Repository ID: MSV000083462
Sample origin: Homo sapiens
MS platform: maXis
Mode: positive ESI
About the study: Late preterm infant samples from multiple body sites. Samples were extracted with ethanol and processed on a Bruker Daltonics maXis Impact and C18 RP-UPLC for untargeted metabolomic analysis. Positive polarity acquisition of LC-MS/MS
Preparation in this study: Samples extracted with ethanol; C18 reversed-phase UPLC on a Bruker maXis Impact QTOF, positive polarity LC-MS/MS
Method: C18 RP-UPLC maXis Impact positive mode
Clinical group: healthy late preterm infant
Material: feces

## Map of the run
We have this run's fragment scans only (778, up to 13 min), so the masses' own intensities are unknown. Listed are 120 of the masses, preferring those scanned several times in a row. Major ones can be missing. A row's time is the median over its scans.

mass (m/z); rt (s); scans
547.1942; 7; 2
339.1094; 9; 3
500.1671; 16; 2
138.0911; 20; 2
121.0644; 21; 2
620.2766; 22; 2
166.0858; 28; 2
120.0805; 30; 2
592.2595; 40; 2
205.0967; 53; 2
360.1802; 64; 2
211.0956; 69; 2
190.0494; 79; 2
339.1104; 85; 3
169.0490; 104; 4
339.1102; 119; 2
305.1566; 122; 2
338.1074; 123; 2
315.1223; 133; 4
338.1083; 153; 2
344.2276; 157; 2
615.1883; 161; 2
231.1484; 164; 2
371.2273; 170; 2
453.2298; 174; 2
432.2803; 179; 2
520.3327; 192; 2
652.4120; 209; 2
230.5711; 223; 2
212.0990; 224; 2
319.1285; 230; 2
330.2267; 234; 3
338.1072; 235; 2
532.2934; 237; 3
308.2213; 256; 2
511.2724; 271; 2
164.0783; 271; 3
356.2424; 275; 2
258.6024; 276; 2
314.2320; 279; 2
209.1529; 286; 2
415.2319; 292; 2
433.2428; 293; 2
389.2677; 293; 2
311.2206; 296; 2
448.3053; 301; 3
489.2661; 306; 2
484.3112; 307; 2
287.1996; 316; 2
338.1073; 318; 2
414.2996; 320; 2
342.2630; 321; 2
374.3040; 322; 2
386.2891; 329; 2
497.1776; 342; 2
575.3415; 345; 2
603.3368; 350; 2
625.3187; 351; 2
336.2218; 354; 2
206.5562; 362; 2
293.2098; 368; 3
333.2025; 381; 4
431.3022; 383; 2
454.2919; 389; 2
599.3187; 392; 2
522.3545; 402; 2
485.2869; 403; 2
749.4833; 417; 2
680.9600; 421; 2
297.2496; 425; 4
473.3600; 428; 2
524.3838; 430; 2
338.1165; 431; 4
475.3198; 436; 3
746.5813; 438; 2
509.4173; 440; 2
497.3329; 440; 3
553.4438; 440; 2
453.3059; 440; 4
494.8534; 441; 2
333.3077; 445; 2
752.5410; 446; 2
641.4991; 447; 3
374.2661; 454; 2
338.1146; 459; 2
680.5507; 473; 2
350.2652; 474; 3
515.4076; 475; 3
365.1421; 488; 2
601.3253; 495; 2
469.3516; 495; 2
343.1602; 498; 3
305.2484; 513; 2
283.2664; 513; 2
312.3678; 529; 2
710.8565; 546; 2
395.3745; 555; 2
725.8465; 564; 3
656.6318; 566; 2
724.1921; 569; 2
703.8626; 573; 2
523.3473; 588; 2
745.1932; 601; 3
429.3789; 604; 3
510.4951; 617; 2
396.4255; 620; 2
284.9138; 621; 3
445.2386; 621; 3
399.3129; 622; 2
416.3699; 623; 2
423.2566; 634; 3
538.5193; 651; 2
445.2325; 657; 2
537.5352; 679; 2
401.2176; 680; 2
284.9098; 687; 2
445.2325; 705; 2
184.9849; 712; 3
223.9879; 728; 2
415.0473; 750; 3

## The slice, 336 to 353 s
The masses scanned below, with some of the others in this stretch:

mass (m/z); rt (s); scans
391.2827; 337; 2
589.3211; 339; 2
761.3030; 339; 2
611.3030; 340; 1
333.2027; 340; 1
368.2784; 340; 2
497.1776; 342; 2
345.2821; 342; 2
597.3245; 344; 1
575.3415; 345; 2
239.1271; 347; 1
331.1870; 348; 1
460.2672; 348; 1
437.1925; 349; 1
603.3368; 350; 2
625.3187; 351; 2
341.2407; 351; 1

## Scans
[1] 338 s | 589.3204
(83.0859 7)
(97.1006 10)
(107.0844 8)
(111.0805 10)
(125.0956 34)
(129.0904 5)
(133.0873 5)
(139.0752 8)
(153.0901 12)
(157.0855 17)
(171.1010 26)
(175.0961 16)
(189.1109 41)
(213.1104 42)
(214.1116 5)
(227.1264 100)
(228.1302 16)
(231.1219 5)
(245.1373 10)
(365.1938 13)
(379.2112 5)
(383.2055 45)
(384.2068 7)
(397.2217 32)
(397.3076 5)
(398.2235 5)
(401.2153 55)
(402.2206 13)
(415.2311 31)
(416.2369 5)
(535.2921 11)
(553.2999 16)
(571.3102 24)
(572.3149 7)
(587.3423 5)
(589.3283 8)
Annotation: The ion is C29H49O12+.
Annotated peaks:
- 83.0859 C6H11+
- 97.1006 C7H13+
- 107.0844 C8H11+
- 111.0805 C7H11O+
- 125.0956 C8H13O+
- 129.0904 C7H13O2+
- 139.0752 C8H11O2+
- 153.0901 C9H13O2+
- 157.0855 C8H13O3+
- 171.1010 C9H15O3+
- 175.0961 C8H15O4+
- 189.1109 C9H17O4+
- 213.1104 C11H17O4+
- 227.1264 C12H19O4+
- 231.1219 C11H19O5+
- 245.1373 C12H21O5+
- 365.1938 C20H29O6+
- 379.2112 C21H31O6+
- 383.2055 C20H31O7+
- 397.2217 C21H33O7+
- 397.3076 C27H41O2+
- 401.2153 C20H33O8+
- 415.2311 C21H35O8+
- 553.2999 C29H45O10+ (2 H2O lost)
- 571.3102 C29H47O11+ (H2O lost)

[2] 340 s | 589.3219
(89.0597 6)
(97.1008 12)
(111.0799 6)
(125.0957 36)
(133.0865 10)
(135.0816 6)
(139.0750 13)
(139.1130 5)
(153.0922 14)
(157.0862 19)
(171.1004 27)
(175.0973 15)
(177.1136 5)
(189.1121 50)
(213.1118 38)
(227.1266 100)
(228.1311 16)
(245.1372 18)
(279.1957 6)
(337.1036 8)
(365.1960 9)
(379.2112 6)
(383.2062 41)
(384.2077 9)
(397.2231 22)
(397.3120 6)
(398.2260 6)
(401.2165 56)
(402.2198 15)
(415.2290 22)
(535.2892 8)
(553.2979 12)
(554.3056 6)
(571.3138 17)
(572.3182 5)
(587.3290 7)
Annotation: Best ion formula, uncertain: C29H49O12+.
Annotated peaks:
- 89.0597 C4H9O2+
- 97.1008 C7H13+
- 111.0799 C7H11O+
- 125.0957 C8H13O+
- 139.0750 C8H11O2+
- 157.0862 C8H13O3+
- 171.1004 C9H15O3+
- 189.1121 C9H17O4+
- 213.1118 C11H17O4+
- 227.1266 C12H19O4+
- 245.1372 C12H21O5+
- 279.1957 C17H27O3+
- 365.1960 C20H29O6+
- 379.2112 C21H31O6+
- 383.2062 C20H31O7+
- 401.2165 C20H33O8+
- 535.2892 C29H43O9+ (3 H2O lost)
- 553.2979 C29H45O10+ (2 H2O lost)

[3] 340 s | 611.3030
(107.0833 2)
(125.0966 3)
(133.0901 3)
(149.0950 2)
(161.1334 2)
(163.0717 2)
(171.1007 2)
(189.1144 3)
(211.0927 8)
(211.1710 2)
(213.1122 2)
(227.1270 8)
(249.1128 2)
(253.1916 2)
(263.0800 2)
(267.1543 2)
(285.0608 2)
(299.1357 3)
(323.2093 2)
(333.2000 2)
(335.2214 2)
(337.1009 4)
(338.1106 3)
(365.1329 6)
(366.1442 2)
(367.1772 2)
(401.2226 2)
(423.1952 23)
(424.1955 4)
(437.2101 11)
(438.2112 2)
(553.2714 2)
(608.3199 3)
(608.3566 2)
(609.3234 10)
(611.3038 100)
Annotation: The ion is C29H48NaO12+. This scan alone may not settle the call.

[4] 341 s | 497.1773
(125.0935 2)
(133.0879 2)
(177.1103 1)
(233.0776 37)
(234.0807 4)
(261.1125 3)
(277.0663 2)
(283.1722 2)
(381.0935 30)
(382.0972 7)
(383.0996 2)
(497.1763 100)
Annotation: Likely formula C25H30O9 ([M+Na]+, ion C25H30NaO9+).
Annotated peaks:
- 125.0935 C6H14NaO+
- 233.0776 C11H14NaO4+
- 261.1125 C15H17O4+
- 277.0663 C12H14NaO6+
- 381.0935 C19H18NaO7+
- 497.1763 precursor

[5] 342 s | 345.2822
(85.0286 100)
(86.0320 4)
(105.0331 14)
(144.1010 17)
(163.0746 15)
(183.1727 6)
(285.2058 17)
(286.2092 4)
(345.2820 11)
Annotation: Best ion formula, uncertain: C19H38NO4+. What was isolated is the M+1 isotope of that ion.

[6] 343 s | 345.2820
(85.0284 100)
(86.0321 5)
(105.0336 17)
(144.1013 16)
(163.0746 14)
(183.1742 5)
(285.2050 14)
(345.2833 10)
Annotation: Best ion formula, uncertain: C19H38NO4+. What was isolated is the M+1 isotope of that ion.

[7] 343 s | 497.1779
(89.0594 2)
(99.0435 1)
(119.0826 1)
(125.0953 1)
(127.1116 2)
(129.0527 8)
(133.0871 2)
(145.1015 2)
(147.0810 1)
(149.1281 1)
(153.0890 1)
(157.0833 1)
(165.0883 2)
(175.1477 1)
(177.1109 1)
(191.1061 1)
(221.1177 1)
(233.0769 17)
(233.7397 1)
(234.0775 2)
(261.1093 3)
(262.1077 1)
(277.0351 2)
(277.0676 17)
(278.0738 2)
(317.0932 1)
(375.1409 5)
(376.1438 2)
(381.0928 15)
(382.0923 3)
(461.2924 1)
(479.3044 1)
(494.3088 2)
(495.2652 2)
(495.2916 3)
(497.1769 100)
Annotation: Likely formula C25H30O9 ([M+Na]+, ion C25H30NaO9+).
Annotated peaks:
- 89.0594 C4H9O2+
- 99.0435 C5H7O2+
- 125.0953 C8H13O+
- 127.1116 C8H15O+
- 129.0527 C4H10NaO3+
- 145.1015 C11H13+
- 153.0890 C7H14NaO2+
- 157.0833 C6H14NaO3+
- 165.0883 C8H14NaO2+
- 175.1477 C13H19+
- 177.1109 C8H17O4+
- 191.1061 C12H15O2+
- 233.0769 C11H14NaO4+
- 261.1093 C13H18NaO4+
- 277.0676 C12H14NaO6+
- 381.0928 C19H18NaO7+
- 497.1769 precursor

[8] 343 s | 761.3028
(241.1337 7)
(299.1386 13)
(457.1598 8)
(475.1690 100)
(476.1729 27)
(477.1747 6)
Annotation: Likely formula C39H44N4O12 ([M+H]+, ion C39H45N4O12+).
Structure candidates for C39H44N4O12 [M+H]+, most likely first:
- 0.22 Bilirubin glucuronide, C=CC1=C(C)C(=Cc2[nH]c(Cc3[nH]c(C=C4NC(=O)C(C)=C4C=C)c(C)c3CCC(=O)O)c(CCC(=O)OC3OC(C(=O)O)C(O)C(O)C3O)c2C)NC1=O
- 0.13 mono(glucosyluronic acid)bilirubin, C=CC1=C(C)C(=Cc2[nH]c(Cc3[nH]c(C=C4NC(=O)C(C)=C4C=C)c(C)c3CCC(=O)OC3OC(C(=O)O)C(O)C(O)C3O)c(CCC(=O)O)c2C)NC1=O
- 0.12 C=CC1=C(C)C(=Cc2[nH]c(Cc3[nH]c(C=C4NC(=O)C(C)=C4C=C)c(C)c3CCC(=O)O)c(CCC(=O)OC3C(O)OC(C(=O)O)C(O)C3O)c2C)NC1=O
- 0.04 C=CC1=C(C)C(=Cc2[nH]c(Cc3[nH]c(C=C4NC(=O)C(C)=C4C=C)c(C)c3CCC(=O)OC3C(O)C(O)OC(C(=O)O)C3O)c(CCC(=O)O)c2C)NC1=O
- 0.03 C=CC1=C(C)C(=Cc2[nH]c(Cc3[nH]c(C=C4NC(=O)C(C)=C4C=C)c(C)c3CCC(=O)O)c(CCC(=O)OC3C(O)C(O)OC(C(=O)O)C3O)c2C)NC1=O
- 0.46 not listed
Annotated peaks:
- 241.1337 C15H17N2O+
- 299.1386 C17H19N2O3+
- 457.1598 C23H25N2O8+
- 475.1690 C23H27N2O9+

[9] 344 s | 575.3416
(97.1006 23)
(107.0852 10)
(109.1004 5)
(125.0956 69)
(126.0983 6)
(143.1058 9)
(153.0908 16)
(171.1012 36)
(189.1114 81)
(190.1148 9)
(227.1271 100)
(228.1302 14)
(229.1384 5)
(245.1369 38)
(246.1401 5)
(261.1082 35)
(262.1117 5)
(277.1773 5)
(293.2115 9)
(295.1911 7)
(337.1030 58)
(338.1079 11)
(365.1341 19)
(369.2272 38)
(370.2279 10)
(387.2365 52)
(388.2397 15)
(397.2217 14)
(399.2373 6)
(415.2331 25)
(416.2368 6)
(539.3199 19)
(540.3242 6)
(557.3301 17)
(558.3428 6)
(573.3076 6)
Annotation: Best ion formula, uncertain: C29H51O11+.
Annotated peaks:
- 97.1006 C7H13+
- 107.0852 C8H11+
- 109.1004 C8H13+
- 125.0956 C8H13O+
- 143.1058 C8H15O2+
- 153.0908 C9H13O2+
- 171.1012 C9H15O3+
- 189.1114 C9H17O4+
- 227.1271 C12H19O4+
- 245.1369 C12H21O5+
- 293.2115 C18H29O3+
- 369.2272 C20H33O6+
- 387.2365 C20H35O7+
- 397.2217 C21H33O7+
- 399.2373 C21H35O7+
- 415.2331 C21H35O8+
- 539.3199 C29H47O9+ (2 H2O lost)
- 557.3301 C29H49O10+ (H2O lost)

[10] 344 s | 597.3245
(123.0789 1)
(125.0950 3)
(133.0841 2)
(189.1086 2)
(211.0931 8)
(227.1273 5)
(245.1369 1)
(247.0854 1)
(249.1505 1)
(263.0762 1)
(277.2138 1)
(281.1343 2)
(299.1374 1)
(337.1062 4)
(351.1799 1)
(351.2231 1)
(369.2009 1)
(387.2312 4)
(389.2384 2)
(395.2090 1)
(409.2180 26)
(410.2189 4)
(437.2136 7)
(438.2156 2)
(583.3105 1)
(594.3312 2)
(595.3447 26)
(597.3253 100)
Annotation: Best ion formula, uncertain: C29H50NaO11+.
Annotated peaks:
- 125.0950 C8H13O+
- 211.0931 C9H16NaO4+
- 227.1273 C12H19O4+
- 245.1369 C12H21O5+
- 263.0762 C10H15O8+
- 277.2138 C16H30NaO2+
- 281.1343 C13H22NaO5+
- 351.1799 C19H27O6+
- 409.2180 C20H34NaO7+
- 437.2136 C21H34NaO8+
- 597.3253 precursor

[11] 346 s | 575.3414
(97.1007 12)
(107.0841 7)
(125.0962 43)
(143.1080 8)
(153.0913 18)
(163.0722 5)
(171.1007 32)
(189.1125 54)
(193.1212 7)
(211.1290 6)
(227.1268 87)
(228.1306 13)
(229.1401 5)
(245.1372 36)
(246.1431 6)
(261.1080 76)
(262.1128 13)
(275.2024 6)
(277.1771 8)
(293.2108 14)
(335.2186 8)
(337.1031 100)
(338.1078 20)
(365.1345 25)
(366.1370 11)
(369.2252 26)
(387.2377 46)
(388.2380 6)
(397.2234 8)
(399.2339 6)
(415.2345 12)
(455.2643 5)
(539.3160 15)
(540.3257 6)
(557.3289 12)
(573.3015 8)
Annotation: Best ion formula, uncertain: C29H51O11+.

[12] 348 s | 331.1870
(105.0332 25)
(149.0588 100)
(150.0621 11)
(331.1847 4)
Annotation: Tentatively 2-(2-heptoxyethoxy)ethyl benzoate, CCCCCCCOCCOCCOC(=O)c1ccccc1 (C18H28O4, [M+Na]+).
Structure candidates for C18H28O4 [M+Na]+, most likely first:
- 0.57 2-(2-heptoxyethoxy)ethyl benzoate, CCCCCCCOCCOCCOC(=O)c1ccccc1
- 0.43 not listed
Annotated peaks:
- 105.0332 C7H5O+
- 149.0588 C9H9O2+
- 331.1847 precursor

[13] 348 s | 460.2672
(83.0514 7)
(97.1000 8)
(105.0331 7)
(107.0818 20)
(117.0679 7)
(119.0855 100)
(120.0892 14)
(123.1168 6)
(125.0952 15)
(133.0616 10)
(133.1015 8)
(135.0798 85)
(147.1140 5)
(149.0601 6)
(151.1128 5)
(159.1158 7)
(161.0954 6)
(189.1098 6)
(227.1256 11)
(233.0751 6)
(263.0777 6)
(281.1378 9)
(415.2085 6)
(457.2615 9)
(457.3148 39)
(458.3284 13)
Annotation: Best ion formula, uncertain: C25H35N5NaO2+.
Structure candidates for C25H35N5O2 [M+Na]+, most likely first:
- 0.24 N=C(N)c1ccc(OCCCC2CCN(CCCOc3ccc(C(=N)N)cc3)CC2)cc1
- 0.76 not listed
Annotated peaks:
- 97.1000 C7H13+
- 105.0331 C7H5O+
- 119.0855 C9H11+
- 123.1168 C9H15+
- 125.0952 C8H13O+
- 133.0616 C7H10NaO+
- 133.1015 C10H13+
- 135.0798 C9H11O+
- 149.0601 C9H9O2+
- 159.1158 C12H15+
- 161.0954 C11H13O+
- 189.1098 C8H14N4Na+
- 227.1256 C11H16N4Na+
- 263.0777 C14H12N2NaO2+
- 415.2085 C23H28N4NaO2+ (C2H7N lost)

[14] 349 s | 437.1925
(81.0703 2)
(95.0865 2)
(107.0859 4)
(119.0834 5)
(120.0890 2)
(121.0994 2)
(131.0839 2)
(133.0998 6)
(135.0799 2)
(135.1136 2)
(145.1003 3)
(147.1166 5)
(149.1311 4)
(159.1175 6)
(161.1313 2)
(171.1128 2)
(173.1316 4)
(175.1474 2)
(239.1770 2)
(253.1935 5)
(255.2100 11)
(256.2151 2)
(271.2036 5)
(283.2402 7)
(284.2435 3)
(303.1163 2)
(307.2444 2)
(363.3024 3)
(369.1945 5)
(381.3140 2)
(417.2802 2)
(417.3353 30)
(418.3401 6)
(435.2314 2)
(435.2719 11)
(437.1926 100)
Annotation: Best ion formula, uncertain: C24H30NaO6+. This scan alone may not settle the call.

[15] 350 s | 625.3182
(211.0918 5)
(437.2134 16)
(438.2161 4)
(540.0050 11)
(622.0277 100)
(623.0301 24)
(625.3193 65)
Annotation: Best ion formula, uncertain: C30H50NaO12+. This scan alone may not settle the call. Some main peaks are unassigned, so the spectrum may be mixed.

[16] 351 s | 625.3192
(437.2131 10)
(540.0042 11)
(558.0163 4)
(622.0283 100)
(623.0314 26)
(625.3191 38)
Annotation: Best ion formula, uncertain: C30H50NaO12+. This scan alone may not settle the call. Some main peaks are unassigned, so the spectrum may be mixed.

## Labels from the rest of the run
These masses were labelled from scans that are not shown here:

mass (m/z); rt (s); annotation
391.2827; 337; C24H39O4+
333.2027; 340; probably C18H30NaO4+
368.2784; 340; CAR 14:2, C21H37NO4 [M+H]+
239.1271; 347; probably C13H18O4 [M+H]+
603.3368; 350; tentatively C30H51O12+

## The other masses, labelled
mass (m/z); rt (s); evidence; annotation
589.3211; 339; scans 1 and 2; C29H49O12+
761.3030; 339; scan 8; probably C39H44N4O12 [M+H]+
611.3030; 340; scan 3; probably C29H48NaO12+
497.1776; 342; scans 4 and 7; probably C25H30O9 [M+Na]+
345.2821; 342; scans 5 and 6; perhaps an isotope peak of C19H38NO4+
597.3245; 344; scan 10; tentatively C29H50NaO11+
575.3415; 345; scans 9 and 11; tentatively C29H51O11+
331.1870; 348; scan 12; tentatively 2-(2-heptoxyethoxy)ethyl benzoate, C18H28O4 [M+Na]+, usually a lab contaminant
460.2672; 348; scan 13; tentatively C25H35N5NaO2+
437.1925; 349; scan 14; tentatively C24H30NaO6+
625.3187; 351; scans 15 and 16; tentatively C30H50NaO12+ (the spectrum may be mixed)
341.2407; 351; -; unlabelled